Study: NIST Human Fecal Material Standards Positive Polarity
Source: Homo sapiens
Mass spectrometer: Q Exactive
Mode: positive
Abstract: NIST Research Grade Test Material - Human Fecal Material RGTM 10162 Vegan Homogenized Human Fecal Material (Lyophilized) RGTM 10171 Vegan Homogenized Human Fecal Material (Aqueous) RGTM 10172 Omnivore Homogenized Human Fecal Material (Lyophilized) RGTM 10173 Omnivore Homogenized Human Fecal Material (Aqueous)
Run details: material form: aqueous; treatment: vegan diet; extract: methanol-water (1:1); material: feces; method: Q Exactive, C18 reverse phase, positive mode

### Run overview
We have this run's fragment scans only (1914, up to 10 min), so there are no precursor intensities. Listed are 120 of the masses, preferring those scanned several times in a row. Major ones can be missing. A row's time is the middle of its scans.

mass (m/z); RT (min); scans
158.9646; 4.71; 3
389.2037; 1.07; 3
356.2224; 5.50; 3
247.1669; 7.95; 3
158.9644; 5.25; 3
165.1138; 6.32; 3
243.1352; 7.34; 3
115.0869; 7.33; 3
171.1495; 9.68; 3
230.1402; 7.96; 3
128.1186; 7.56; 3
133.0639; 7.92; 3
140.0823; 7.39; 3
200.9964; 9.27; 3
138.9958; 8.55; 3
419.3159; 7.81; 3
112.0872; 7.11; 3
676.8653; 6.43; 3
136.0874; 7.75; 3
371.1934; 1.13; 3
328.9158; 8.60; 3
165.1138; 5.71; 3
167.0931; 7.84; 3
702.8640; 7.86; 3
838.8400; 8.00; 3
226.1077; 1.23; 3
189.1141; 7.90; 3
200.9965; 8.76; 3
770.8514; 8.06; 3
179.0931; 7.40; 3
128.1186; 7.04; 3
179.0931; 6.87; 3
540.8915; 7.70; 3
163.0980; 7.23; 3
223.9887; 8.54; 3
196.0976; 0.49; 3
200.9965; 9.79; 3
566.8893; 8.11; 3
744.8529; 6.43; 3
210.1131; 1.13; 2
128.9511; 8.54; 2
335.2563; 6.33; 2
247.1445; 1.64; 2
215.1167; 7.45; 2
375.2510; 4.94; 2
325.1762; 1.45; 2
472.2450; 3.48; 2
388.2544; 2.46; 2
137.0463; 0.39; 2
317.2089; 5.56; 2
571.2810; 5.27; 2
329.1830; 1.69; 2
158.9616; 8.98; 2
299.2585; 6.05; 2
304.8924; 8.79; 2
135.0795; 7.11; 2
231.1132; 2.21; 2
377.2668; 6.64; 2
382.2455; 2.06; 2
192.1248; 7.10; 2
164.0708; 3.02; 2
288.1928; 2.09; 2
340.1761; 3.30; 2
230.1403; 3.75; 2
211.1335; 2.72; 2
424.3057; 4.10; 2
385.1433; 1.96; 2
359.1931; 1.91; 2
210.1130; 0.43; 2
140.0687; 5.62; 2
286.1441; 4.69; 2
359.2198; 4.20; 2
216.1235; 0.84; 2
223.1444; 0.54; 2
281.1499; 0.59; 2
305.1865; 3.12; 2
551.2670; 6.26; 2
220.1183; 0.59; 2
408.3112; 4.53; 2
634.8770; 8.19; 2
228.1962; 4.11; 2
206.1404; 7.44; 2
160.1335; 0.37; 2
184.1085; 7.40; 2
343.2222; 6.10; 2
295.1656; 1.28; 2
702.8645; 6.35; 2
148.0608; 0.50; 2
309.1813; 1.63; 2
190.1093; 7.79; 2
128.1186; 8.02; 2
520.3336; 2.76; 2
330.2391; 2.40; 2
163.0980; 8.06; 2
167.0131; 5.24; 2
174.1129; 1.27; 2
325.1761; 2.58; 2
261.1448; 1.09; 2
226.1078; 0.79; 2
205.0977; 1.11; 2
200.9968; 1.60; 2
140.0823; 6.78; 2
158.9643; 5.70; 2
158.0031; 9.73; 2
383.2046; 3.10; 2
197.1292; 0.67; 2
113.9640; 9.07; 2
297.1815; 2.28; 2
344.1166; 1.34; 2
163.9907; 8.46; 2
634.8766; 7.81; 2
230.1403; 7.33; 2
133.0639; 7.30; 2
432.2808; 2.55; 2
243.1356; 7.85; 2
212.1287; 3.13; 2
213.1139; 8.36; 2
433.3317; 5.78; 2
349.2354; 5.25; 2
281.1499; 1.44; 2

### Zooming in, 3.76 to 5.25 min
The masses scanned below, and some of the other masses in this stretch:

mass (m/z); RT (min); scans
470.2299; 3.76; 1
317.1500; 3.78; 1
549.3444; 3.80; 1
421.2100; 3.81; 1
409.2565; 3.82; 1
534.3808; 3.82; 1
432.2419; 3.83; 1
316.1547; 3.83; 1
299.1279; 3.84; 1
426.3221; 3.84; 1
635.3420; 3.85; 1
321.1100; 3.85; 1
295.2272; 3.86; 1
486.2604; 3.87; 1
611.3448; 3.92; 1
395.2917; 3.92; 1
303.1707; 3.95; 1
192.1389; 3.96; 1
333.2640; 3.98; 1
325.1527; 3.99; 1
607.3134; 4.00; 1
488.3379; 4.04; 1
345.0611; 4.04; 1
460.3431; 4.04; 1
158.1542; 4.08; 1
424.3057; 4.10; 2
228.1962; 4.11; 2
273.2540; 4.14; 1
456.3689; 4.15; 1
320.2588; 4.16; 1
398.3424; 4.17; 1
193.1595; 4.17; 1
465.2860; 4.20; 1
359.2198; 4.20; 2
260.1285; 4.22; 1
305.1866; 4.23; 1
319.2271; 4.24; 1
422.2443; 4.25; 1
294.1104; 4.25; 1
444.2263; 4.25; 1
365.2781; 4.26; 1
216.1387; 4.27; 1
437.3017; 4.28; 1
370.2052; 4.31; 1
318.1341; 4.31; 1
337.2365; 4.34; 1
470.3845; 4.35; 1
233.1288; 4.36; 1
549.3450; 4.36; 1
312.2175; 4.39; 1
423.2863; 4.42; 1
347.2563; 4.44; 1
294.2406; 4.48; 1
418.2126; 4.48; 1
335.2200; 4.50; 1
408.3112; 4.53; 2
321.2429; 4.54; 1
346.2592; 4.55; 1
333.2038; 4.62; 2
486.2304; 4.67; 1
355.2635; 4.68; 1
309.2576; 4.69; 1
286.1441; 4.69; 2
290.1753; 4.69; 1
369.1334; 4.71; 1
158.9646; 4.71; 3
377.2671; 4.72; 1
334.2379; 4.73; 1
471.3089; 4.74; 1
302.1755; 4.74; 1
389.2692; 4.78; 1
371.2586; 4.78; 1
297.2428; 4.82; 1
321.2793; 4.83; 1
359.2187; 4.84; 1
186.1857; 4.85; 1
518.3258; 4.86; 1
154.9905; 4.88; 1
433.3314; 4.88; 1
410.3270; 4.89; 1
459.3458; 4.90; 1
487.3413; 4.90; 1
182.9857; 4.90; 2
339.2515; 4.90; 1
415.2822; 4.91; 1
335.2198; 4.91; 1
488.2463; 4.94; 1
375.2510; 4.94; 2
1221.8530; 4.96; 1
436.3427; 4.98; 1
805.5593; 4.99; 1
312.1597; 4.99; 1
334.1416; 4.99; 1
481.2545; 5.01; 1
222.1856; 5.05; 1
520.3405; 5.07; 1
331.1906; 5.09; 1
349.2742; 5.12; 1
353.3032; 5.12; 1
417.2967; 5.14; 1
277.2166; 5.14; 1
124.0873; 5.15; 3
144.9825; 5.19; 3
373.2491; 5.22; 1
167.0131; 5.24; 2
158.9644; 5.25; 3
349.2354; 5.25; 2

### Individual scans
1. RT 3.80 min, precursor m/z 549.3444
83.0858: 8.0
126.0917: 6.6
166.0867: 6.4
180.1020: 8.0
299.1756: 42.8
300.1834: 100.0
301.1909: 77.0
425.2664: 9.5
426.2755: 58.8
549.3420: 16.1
Ion formula C32H45N4O4+; adduct and structure open. Class: Tetrapyrroles and derivatives. This scan alone may not settle the call.
Peak formulas, by exact mass: 83.0858: C6H11+ | 126.0917: C7H12NO+ | 166.0867: C9H12NO2+ | 180.1020: C10H14NO2+ | 299.1756: C18H23N2O2+ | 300.1834: C18H24N2O2+• | 301.1909: C18H25N2O2+ | 426.2755: C25H36N3O3+ | 549.3420: C32H45N4O4+ (precursor)

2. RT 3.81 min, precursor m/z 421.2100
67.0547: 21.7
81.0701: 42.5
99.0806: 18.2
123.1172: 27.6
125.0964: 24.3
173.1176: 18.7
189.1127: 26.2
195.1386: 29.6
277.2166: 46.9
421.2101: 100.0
Ion C23H30N2NaO4+, likely [M+Na]+ of C23H30N2O4; structure open. Another ion of the same compound would help confirm this.
Peak formulas, by exact mass: 67.0547: C5H7+ | 81.0701: C6H9+ | 99.0806: C6H11O+ | 123.1172: C9H15+ | 125.0964: C8H13O+ | 173.1176: C9H17O3+ | 189.1127: C9H17O4+ | 195.1386: C12H19O2+ | 421.2101: C23H30N2NaO4+ (precursor)

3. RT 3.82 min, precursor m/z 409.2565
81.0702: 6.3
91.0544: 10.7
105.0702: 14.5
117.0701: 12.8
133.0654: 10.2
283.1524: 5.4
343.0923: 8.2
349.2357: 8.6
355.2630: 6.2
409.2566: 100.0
Ion C21H38NaO6+, likely [M+Na]+ of C21H38O6; structure open. This scan alone may not settle the call.
Peak formulas, by exact mass: 81.0702: C6H9+ | 91.0544: C7H7+ | 105.0702: C8H9+ | 117.0701: C9H9+ | 133.0654: C9H9O+ | 283.1524: C13H24NaO5+ | 349.2357: C19H34NaO4+ (C2H4O2 lost) | 409.2566: C21H38NaO6+ (precursor)

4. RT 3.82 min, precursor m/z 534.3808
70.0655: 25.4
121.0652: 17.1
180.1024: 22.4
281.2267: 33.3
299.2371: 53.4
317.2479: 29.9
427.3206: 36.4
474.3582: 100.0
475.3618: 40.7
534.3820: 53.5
Low-mass fragments fit 121.0652 C8H9O+, 70.0655 C4H8N+. Commonly read as 70.0655 (proline immonium), though other structures fit. No formula scored well. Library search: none.

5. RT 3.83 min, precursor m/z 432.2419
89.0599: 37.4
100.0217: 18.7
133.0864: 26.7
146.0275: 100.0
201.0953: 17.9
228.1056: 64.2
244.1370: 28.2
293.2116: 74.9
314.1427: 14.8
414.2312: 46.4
Ion C21H38NO6S+, likely [M+H]+ of C21H37NO6S; structure open. This scan alone may not settle the call.
Peak formulas, by exact mass: 100.0217: C4H6NS+ | 146.0275: C5H8NO2S+ | 201.0953: C10H17O2S+ | 228.1056: C11H18NO2S+ | 244.1370: C12H22NO2S+ | 293.2116: C18H29O3+ | 314.1427: C15H24NO4S+ | 414.2312: C21H36NO5S+ (H2O lost)

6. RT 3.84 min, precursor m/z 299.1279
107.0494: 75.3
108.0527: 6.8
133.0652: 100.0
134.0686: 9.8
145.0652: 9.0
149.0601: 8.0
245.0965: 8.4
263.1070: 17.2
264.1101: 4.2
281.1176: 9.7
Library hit: Enterolactone; C18H18O4; [M+H]+; O=C1OCC(Cc2cccc(O)c2)C1Cc1cccc(O)c1. Class: Lignans, neolignans and related compounds / Furanoid lignans.
Peak formulas, by exact mass: 107.0494: C7H7O+ from *Cc1cccc(O)c1 | 133.0652: C9H9O+ | 145.0652: C10H9O+ | 149.0601: C9H9O2+ | 245.0965: C18H13O+ (3 H2O lost) | 263.1070: C18H15O2+ (2 H2O lost) | 281.1176: C18H17O3+ (H2O lost)

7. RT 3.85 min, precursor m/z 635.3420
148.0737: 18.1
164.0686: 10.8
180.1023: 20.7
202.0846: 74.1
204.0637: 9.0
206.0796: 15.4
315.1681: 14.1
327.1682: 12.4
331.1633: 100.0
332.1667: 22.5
Ion C33H48N4NaO7+, likely [M+Na]+ of C33H48N4O7; structure open. Class: Tetrapyrroles and derivatives.
Peak formulas, by exact mass: 148.0737: C7H11NNaO+ | 164.0686: C7H11NNaO2+ | 180.1023: C10H14NO2+ | 202.0846: C10H13NNaO2+ | 204.0637: C9H11NNaO3+ | 206.0796: C9H13NNaO3+ | 327.1682: C17H24N2NaO3+ | 331.1633: C16H24N2NaO4+

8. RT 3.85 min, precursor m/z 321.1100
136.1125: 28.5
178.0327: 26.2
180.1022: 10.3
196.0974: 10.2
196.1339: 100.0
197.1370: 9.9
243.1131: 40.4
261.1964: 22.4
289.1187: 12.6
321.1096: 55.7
Comes out with scan 6, and the two masses fit one molecule, C18H18O4, as [M+H]+ there and [M+Na]+ here. That would make the ion C18H18NaO4+.

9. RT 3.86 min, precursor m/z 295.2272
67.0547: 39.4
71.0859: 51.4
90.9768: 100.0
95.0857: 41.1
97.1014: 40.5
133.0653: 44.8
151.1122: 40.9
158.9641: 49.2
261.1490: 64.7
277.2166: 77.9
Ion formula C18H31O3+; adduct and structure open.
Peak formulas, by exact mass: 67.0547: C5H7+ | 71.0859: C5H11+ | 95.0857: C7H11+ | 97.1014: C7H13+ | 133.0653: C9H9O+ | 151.1122: C10H15O+ | 277.2166: C18H29O2+ (H2O lost)

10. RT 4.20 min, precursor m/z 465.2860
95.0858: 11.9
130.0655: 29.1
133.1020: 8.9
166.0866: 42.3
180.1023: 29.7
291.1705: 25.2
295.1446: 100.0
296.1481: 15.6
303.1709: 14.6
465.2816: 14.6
Low-mass fragments fit 133.1020 C10H13+, 130.0655 C9H8N+, 95.0858 C7H11+. Commonly read as 130.0655 (indole methylene), though other structures fit. No formula scored well. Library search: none.

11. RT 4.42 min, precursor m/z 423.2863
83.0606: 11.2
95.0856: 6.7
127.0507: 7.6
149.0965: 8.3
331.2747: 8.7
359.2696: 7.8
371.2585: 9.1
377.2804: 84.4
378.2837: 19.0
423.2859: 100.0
Ion C23H39N2O5+, likely [M+H]+ of C23H38N2O5; structure open.
Peak formulas, by exact mass: 83.0606: C4H7N2+ | 95.0856: C7H11+ | 127.0507: C5H7N2O2+ | 149.0965: C10H13O+ | 331.2747: C21H35N2O+ (C2H4O4 lost) | 359.2696: C22H35N2O2+ (CH2O2 + H2O lost) | 377.2804: C22H37N2O3+ (CH2O2 lost) | 423.2859: C23H39N2O5+ (precursor)

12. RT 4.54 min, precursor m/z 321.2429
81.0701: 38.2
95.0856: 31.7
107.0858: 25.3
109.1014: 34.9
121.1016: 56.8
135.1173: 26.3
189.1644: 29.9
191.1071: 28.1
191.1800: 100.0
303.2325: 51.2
Ion C20H33O3+, likely [M+H]+ of C20H32O3; structure open.
Peak formulas, by exact mass: 81.0701: C6H9+ | 95.0856: C7H11+ | 107.0858: C8H11+ | 109.1014: C8H13+ | 121.1016: C9H13+ | 135.1173: C10H15+ | 189.1644: C14H21+ | 191.1071: C12H15O2+ | 191.1800: C14H23+ | 303.2325: C20H31O2+ (H2O lost)

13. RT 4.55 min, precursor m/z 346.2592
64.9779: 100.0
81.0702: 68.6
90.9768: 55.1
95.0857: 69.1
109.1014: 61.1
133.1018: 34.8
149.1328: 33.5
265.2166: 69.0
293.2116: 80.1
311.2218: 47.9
Ion C18H36NO5+, likely [M+NH4]+ of C18H32O5; structure open.
Peak formulas, by exact mass: 81.0702: C6H9+ | 95.0857: C7H11+ | 109.1014: C8H13+ | 133.1018: C10H13+ | 149.1328: C11H17+ | 265.2166: C17H29O2+ | 293.2116: C18H29O3+ (2 H2O + NH3 lost) | 311.2218: C18H31O4+ (H2O + NH3 lost)

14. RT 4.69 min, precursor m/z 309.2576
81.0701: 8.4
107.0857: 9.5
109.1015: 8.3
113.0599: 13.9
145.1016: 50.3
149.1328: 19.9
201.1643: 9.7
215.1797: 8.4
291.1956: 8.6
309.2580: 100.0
Ion formula C23H33+; adduct and structure open. Possibly formed in the source.
Peak formulas, by exact mass: 81.0701: C6H9+ | 107.0857: C8H11+ | 109.1015: C8H13+ | 145.1016: C11H13+ | 149.1328: C11H17+ | 201.1643: C15H21+ | 215.1797: C16H23+ (C7H10 lost) | 309.2580: C23H33+ (precursor)

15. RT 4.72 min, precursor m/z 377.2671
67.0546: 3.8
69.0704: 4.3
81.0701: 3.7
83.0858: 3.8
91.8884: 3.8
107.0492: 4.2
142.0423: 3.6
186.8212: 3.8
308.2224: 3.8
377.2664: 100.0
Best ion formula, uncertain: C21H38NaO4+. This scan alone may not settle the call.
Peak formulas, by exact mass: 67.0546: C5H7+ | 69.0704: C5H9+ | 81.0701: C6H9+ | 83.0858: C6H11+ | 107.0492: C7H7O+ | 377.2664: C21H38NaO4+ (precursor)

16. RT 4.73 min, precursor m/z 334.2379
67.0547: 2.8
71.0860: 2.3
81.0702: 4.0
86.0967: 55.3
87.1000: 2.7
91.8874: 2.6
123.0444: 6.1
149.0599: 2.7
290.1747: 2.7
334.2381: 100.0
Ion C20H32NO3+, likely [M+H]+ of C20H31NO3; structure open. Class: Piperidines.
Peak formulas, by exact mass: 67.0547: C5H7+ | 71.0860: C5H11+ | 81.0702: C6H9+ | 86.0967: C5H12N+ | 123.0444: C7H7O2+ | 149.0599: C9H9O2+ | 334.2381: C20H32NO3+ (precursor)
Structure candidates for C20H31NO3 [M+H]+, most likely first: O=C(CCCCCCCCc1ccc(O)c(O)c1)N1CCCCC1 (in silico) 0.22 | none of these 0.78

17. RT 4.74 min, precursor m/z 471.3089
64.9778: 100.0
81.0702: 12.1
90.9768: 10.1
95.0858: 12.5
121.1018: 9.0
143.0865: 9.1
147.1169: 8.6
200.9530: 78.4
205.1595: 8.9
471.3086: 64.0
Ion formula C27H44NaO5+; adduct and structure open. Another ion of the same compound would help confirm this. Much of the strong signal is not assigned to this ion.

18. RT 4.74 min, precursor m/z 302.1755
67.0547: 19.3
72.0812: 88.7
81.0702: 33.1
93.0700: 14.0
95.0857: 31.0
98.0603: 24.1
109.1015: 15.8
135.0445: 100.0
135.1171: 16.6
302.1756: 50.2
[M+H]+ of C18H23NO3; best candidate, uncertain: Piperamide-C7:1, O=C(CCCCC=Cc1ccc2c(c1)OCO2)N1CCCC1. Class: Benzodioxoles.
Peak formulas, by exact mass: 67.0547: C5H7+ | 72.0812: C4H10N+ | 81.0702: C6H9+ | 93.0700: C7H9+ | 95.0857: C7H11+ | 98.0603: C5H8NO+ | 109.1015: C8H13+ | 135.0445: C8H7O2+ | 135.1171: C10H15+ | 302.1756: C18H24NO3+ (precursor)
Structure candidates for C18H23NO3 [M+H]+, most likely first: Piperamide-C7:1, O=C(CCCCC=Cc1ccc2c(c1)OCO2)N1CCCC1 0.70 | none of these 0.30

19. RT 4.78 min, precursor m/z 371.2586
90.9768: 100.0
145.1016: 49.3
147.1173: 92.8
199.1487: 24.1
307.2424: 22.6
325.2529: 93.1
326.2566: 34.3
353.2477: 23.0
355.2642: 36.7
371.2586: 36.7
Ion formula C24H35O3+; adduct and structure open. Class: Steroids and steroid derivatives.
Peak formulas, by exact mass: 145.1016: C11H13+ | 147.1173: C11H15+ | 199.1487: C15H19+ | 307.2424: C23H31+ (CH2O2 + H2O lost) | 325.2529: C23H33O+ (CH2O2 lost) | 353.2477: C24H33O2+ (H2O lost) | 371.2586: C24H35O3+ (precursor)
Structure candidates for C24H36O4 [M+H-H2O]+, most likely first: 3,12-Diketocholanic acid, CC(CCC(=O)O)C1CCC2C3CCC4CC(=O)CCC4(C)C3CC(=O)C12C 0.42 | none of these 0.58

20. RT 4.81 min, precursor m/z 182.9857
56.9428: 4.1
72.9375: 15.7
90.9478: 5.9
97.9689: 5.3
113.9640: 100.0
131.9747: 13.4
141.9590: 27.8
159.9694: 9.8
Reads as inorganic or metal-containing ion.

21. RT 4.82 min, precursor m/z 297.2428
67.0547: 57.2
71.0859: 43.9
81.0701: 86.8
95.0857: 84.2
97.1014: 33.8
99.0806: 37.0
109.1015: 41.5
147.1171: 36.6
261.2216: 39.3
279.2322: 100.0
A weak lead: FA 18:1;O2, C18H34O4, [M+H-H2O]+.
Peak formulas, by exact mass: 67.0547: C5H7+ | 71.0859: C5H11+ | 81.0701: C6H9+ | 95.0857: C7H11+ | 97.1014: C7H13+ | 99.0806: C6H11O+ | 109.1015: C8H13+ | 147.1171: C11H15+ | 261.2216: C18H29O+ (2 H2O lost) | 279.2322: C18H31O2+ (H2O lost)

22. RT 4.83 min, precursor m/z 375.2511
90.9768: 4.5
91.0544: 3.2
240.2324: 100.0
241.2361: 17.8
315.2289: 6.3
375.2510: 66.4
Best ion formula, uncertain: C21H36NaO4+. Much of the strong signal is not assigned to this ion.

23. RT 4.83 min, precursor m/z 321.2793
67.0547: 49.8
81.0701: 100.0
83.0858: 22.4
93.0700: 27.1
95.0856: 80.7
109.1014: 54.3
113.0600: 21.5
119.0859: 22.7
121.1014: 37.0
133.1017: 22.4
Level 3: related to FA 20:3, with +CH2 (+14.0157 Da). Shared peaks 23, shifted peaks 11. So [M+H]+ of C21H36O2. Probably one more CH2 (methylated form or homolog); the site is not known. The link is tentative.
Peak formulas, by exact mass: 67.0547: C5H7+ | 81.0701: C6H9+ | 83.0858: C6H11+ | 93.0700: C7H9+ | 95.0856: C7H11+ | 109.1014: C8H13+ | 119.0859: C9H11+ | 121.1014: C9H13+ | 133.1017: C10H13+

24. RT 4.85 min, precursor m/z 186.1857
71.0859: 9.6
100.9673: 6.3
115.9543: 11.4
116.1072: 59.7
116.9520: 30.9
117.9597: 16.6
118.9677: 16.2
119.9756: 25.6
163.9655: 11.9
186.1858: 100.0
Ion C11H24NO+, likely [M+H]+ of C11H23NO; structure open.

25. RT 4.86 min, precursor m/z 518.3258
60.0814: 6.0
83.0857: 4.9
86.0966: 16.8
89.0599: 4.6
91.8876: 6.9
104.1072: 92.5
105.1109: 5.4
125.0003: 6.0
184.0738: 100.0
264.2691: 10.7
Level 3: LPC 18:3 | C26H48NO7P | [M+H]+.
Peak formulas, by exact mass: 60.0814: C3H10N+ | 83.0857: C6H11+ | 86.0966: C5H12N+ | 104.1072: C5H14NO+ | 125.0003: C2H6O4P+ | 184.0738: C5H15NO4P+ | 264.2691: C18H34N+

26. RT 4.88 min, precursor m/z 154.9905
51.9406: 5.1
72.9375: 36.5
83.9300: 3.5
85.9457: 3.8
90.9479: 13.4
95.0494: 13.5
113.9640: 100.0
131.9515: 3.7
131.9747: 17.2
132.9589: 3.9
Reads as inorganic or metal-containing ion.

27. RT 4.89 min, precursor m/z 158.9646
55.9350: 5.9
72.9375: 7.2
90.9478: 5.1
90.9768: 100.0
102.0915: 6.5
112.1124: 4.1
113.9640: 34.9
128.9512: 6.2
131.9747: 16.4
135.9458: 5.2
Reads as salt cluster ion.

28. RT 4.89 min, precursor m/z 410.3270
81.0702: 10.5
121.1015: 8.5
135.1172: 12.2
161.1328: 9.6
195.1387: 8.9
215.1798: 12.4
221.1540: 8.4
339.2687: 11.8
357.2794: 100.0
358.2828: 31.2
Ion C24H44NO4+, likely [M+NH4]+ of C24H40O4; structure open. Class: Steroids and steroid derivatives.
Peak formulas, by exact mass: 81.0702: C6H9+ | 121.1015: C9H13+ | 135.1172: C10H15+ | 161.1328: C12H17+ | 195.1387: C12H19O2+ | 215.1798: C16H23+ | 221.1540: C14H21O2+ | 339.2687: C24H35O+ | 357.2794: C24H37O2+ (2 H2O + NH3 lost)
Structure candidates for C24H40O4 [M+NH4]+, most likely first: Deoxycholic acid, CC(CCC(=O)O)C1CCC2C3CCC4CC(O)CCC4(C)C3CC(O)C12C 0.20 | Hyodeoxycholic acid, CC(CCC(=O)O)C1CCC2C3CC(O)C4CC(O)CCC4(C)C3CCC12C 0.15 | ChenoDeoxyCholic acid, CC(CCC(=O)O)C1CCC2C3C(O)CC4CC(O)CCC4(C)C3CCC12C 0.11 | CC(CCC(=O)O)C1CCC2C3CCC4CC(O)CCC4(C)C3C(O)CC12C 0.07 | 1beta,3alpha-Dihydroxy-5beta-cholan-24-oic Acid, CC(CCC(=O)O)C1CCC2C3CCC4CC(O)CC(O)C4(C)C3CCC12C 0.04 | none of these 0.43

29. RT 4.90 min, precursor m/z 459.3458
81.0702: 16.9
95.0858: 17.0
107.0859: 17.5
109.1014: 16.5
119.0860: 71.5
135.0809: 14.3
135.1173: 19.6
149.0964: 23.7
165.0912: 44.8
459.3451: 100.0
Low-mass fragments fit 149.0964 C10H13O+, 135.1173 C10H15+, 135.0809 C9H11O+, 119.0860 C9H11+, 109.1014 C8H13+, 107.0859 C8H11+, 95.0858 C7H11+, 81.0702 C6H9+. No formula scored well. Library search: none. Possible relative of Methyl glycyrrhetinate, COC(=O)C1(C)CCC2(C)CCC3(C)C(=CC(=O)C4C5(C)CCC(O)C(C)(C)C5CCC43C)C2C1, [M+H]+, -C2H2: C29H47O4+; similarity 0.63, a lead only.

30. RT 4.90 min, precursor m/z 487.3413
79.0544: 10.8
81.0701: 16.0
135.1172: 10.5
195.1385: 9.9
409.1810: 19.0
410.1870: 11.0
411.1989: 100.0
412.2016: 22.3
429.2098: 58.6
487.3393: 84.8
Low-mass fragments fit 135.1172 C10H15+, 81.0701 C6H9+, 79.0544 C6H7+. No formula scored well. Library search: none.

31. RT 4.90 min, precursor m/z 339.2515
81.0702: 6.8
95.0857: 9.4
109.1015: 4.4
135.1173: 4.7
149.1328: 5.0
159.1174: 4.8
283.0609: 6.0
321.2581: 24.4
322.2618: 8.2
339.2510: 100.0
Ion C18H36NaO4+, likely [M+Na]+ of C18H36O4; structure open. Class: Fatty Acyls. Another ion of the same compound would help confirm this.
Peak formulas, by exact mass: 81.0702: C6H9+ | 95.0857: C7H11+ | 109.1015: C8H13+ | 135.1173: C10H15+ | 149.1328: C11H17+ | 159.1174: C12H15+ | 339.2510: C18H36NaO4+ (precursor)

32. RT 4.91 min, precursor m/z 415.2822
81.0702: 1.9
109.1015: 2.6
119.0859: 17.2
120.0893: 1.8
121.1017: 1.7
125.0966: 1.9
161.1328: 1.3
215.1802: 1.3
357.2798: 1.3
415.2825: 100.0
Appears at about the same time as scan 28, and together they fit one molecule, C24H40O4, as [M+NH4]+ there and [M+Na]+ here. [M+Na]+ of C24H40O4; best candidate, uncertain: Deoxycholic acid, CC(CCC(=O)O)C1CCC2C3CCC4CC(O)CCC4(C)C3CC(O)C12C.
Peak formulas, by exact mass: 81.0702: C6H9+ | 109.1015: C8H13+ | 119.0859: C9H11+ | 121.1017: C9H13+ | 125.0966: C8H13O+ | 161.1328: C12H17+ | 215.1802: C16H23+ | 357.2798: C24H37O2+ | 415.2825: C24H40NaO4+ (precursor)
Structure candidates for C24H40O4 [M+Na]+, most likely first: Deoxycholic acid, CC(CCC(=O)O)C1CCC2C3CCC4CC(O)CCC4(C)C3CC(O)C12C 0.62 | none of these 0.38

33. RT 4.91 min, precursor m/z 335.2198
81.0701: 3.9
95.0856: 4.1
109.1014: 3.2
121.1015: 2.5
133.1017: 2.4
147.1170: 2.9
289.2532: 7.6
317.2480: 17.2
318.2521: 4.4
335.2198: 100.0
Ion C18H32NaO4+, likely [M+Na]+ of C18H32O4; structure open.

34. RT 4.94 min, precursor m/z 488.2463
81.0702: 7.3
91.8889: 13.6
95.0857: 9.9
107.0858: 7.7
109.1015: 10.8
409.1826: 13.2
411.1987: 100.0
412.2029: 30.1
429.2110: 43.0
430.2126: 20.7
Low-mass fragments fit 109.1015 C8H13+, 107.0858 C8H11+, 95.0857 C7H11+, 81.0702 C6H9+. No formula scored well. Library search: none.

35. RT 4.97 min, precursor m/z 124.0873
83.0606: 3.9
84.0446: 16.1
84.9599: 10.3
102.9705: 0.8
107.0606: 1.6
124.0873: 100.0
Best ion formula, uncertain: C6H10N3+.

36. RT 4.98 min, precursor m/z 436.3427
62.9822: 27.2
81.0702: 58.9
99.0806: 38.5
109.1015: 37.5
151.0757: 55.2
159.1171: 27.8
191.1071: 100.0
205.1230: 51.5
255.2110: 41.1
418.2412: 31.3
Ion C26H46NO4+, likely [M+NH4]+ of C26H42O4; structure open.
Peak formulas, by exact mass: 81.0702: C6H9+ | 99.0806: C6H11O+ | 109.1015: C8H13+ | 151.0757: C9H11O2+ | 159.1171: C12H15+ | 191.1071: C12H15O2+ | 205.1230: C13H17O2+
Structure candidates for C26H42O4 [M+NH4]+, most likely first: Maxacalcitol, C=C1C(=CC=C2CCCC3(C)C2CCC3C(C)OCCC(C)(C)O)CC(O)CC1O 0.20 | CCCCCCOC(=O)OC1CCC2C3CCC4=CC(O)CCC4(C)C3CCC12C 0.05 | CC12CCC3C(CCC4C(C)(C(=O)OCCCCCCO)CCCC34C)(CC1=O)C2 0.03 | none of these 0.72

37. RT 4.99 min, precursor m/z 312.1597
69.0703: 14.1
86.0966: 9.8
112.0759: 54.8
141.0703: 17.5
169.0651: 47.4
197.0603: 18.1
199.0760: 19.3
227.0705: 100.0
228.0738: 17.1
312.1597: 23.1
Likely Piperettine, O=C(C=CC=CC=Cc1ccc2c(c1)OCO2)N1CCCCC1 (C19H21NO3, [M+H]+). Class: Benzodioxoles.
Peak formulas, by exact mass: 69.0703: C5H9+ | 86.0966: C5H12N+ from *N1CCCCC1 | 112.0759: C6H10NO+ from *C(=O)N1CCCCC1 | 141.0703: C11H9+ | 169.0651: C12H9O+ | 197.0603: C13H9O2+ | 199.0760: C13H11O2+ from *C=CC=CC=Cc1ccc2c(c1)OCO2 | 227.0705: C14H11O3+ from *C(=O)C=CC=CC=Cc1ccc2c(c1)OCO2 | 312.1597: C19H22NO3+ (precursor)
Structure candidates for C19H21NO3 [M+H]+, most likely first: Piperettine, O=C(C=CC=CC=Cc1ccc2c(c1)OCO2)N1CCCCC1 0.72 | none of these 0.28

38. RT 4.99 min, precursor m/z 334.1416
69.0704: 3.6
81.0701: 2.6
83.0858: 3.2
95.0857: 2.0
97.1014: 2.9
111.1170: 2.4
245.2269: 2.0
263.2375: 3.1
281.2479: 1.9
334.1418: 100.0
Comes out with scan 37, and the two masses fit one molecule, C19H21NO3, as [M+H]+ there and [M+Na]+ here. From this scan alone: Low-mass fragments fit 111.1170 C8H15+, 97.1014 C7H13+, 95.0857 C7H11+, 83.0858 C6H11+, 81.0701 C6H9+, 69.0704 C5H9+. No formula scored well. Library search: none.

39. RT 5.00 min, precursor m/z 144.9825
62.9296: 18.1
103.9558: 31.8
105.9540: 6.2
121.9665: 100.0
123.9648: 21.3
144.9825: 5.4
Reads as inorganic or metal-containing ion.

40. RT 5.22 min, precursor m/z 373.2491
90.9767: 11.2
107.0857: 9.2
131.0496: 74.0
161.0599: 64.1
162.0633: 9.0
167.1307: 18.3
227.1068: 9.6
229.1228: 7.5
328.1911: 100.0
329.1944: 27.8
Ion C22H33N2O3+, likely [M+H]+ of C22H32N2O3; structure open. Class: Benzodioxoles.
Peak formulas, by exact mass: 107.0857: C8H11+ | 131.0496: C9H7O+ | 161.0599: C10H9O2+ | 227.1068: C15H15O2+ | 229.1228: C15H17O2+ | 328.1911: C20H26NO3+ (C2H7N lost)

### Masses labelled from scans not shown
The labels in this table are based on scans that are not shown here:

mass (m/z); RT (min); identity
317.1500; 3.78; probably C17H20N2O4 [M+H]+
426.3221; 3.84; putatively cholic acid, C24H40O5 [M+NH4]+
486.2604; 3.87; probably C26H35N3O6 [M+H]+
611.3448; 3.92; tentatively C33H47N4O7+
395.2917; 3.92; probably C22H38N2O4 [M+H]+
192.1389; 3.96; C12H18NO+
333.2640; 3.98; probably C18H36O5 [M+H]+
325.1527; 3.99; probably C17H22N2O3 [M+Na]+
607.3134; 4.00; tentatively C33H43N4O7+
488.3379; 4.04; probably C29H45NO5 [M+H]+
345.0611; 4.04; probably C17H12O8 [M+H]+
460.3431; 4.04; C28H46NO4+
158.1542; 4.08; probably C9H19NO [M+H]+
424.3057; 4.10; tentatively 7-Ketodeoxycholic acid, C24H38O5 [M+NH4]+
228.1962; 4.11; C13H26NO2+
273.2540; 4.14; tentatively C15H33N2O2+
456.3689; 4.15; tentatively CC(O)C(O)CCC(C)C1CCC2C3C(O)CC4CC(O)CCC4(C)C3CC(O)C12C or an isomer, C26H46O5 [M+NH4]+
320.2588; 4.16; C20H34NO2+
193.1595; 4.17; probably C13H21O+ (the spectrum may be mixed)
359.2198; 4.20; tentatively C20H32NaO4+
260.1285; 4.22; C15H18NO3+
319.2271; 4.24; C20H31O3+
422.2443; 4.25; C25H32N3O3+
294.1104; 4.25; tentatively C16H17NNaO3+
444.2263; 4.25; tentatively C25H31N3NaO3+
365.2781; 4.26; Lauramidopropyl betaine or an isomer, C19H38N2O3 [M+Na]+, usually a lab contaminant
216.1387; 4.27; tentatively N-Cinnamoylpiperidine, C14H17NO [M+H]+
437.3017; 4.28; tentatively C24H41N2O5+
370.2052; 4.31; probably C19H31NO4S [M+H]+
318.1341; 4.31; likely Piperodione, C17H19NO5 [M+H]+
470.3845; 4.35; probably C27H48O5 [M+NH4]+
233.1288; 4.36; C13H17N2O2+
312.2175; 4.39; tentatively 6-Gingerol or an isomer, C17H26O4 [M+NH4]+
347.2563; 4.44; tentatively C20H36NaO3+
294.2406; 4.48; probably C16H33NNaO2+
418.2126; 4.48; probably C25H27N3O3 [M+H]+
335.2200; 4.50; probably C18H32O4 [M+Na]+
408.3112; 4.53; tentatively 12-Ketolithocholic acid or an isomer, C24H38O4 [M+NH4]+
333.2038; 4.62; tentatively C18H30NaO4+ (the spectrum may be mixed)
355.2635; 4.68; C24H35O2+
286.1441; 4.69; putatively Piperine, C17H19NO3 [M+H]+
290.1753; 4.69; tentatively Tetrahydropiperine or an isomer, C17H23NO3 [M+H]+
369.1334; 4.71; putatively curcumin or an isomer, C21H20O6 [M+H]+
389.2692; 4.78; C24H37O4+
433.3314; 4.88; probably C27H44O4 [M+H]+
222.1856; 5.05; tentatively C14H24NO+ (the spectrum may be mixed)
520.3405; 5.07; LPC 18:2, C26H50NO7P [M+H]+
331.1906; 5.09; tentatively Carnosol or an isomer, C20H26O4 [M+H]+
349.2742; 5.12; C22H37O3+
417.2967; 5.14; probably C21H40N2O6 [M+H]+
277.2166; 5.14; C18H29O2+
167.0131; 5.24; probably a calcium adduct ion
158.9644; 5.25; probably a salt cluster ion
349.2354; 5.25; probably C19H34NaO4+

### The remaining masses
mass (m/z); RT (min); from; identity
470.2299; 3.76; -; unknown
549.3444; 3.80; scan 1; probably C32H45N4O4+
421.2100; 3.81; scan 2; probably C23H30N2O4 [M+Na]+
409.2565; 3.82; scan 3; probably C21H38O6 [M+Na]+
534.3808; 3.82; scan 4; unknown
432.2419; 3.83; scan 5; probably C21H37NO6S [M+H]+
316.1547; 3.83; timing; probably [M+NH4]+ of the molecule that gives 299.1279 (putatively Enterolactone)
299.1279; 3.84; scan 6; putatively Enterolactone, C18H18O4 [M+H]+
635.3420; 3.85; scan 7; probably C33H48N4O7 [M+Na]+
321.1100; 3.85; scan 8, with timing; probably [M+Na]+ of the molecule that gives 299.1279 (putatively Enterolactone)
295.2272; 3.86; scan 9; C18H31O3+
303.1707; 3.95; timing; probably [M+H]+ of the molecule that gives 325.1527 (C17H22N2O3)
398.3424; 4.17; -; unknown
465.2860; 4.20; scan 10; unknown
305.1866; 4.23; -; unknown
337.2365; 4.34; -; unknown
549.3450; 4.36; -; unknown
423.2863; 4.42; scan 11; probably C23H38N2O5 [M+H]+
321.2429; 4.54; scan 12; probably C20H32O3 [M+H]+
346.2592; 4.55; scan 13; probably C18H32O5 [M+NH4]+
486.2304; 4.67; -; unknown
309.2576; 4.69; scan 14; probably C23H33+
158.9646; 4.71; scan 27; probably a salt cluster ion
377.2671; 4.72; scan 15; tentatively C21H38NaO4+
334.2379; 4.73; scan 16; probably C20H31NO3 [M+H]+
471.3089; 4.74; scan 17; probably C27H44NaO5+ (the spectrum may be mixed)
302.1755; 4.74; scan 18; tentatively Piperamide-C7:1, C18H23NO3 [M+H]+
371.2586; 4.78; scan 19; C24H35O3+
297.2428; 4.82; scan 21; tentatively FA 18:1;O2, C18H34O4 [M+H-H2O]+
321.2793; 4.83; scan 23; probably C21H36O2 [M+H]+
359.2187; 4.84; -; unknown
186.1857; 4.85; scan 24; probably C11H23NO [M+H]+
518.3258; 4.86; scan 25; LPC 18:3, C26H48NO7P [M+H]+
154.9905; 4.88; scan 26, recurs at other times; probably an inorganic or metal-containing ion (perhaps background, or a peak's tail)
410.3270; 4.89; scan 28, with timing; probably [M+NH4]+ of the molecule that gives 415.2822 (tentatively Deoxycholic acid)
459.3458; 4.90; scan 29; unknown
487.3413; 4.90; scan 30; unknown
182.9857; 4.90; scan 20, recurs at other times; probably an inorganic or metal-containing ion (perhaps background, or a peak's tail)
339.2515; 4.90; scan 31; probably C18H36O4 [M+Na]+
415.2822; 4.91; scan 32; tentatively Deoxycholic acid, C24H40O4 [M+Na]+
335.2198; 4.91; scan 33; probably C18H32O4 [M+Na]+
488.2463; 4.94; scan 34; unknown
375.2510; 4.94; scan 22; tentatively C21H36NaO4+ (the spectrum may be mixed)
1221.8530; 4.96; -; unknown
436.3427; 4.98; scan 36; probably C26H42O4 [M+NH4]+
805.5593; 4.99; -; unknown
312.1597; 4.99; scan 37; likely Piperettine, C19H21NO3 [M+H]+
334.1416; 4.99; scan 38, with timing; probably [M+Na]+ of the molecule that gives 312.1597 (likely Piperettine)
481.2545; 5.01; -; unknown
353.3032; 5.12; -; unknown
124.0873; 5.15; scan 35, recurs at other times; tentatively C6H10N3+ (perhaps background, or a peak's tail)
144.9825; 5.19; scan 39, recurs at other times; probably an inorganic or metal-containing ion (perhaps background, or a peak's tail)
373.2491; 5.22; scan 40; probably C22H32N2O3 [M+H]+

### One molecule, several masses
- At 3.84 min, 3 masses probably come from one molecule, putatively Enterolactone (C18H18O4): 299.1279 [M+H]+, 321.1100 [M+Na]+ and 316.1547 [M+NH4]+.
- At 3.99 min, 2 masses probably come from one molecule, C17H22N2O3: 325.1527 [M+Na]+ and 303.1707 [M+H]+.
- At 4.91 min, 2 masses probably come from one molecule, tentatively Deoxycholic acid (C24H40O4): 415.2822 [M+Na]+ and 410.3270 [M+NH4]+.
- At 4.99 min, 2 masses probably come from one molecule, likely Piperettine (C19H21NO3): 312.1597 [M+H]+ and 334.1416 [M+Na]+.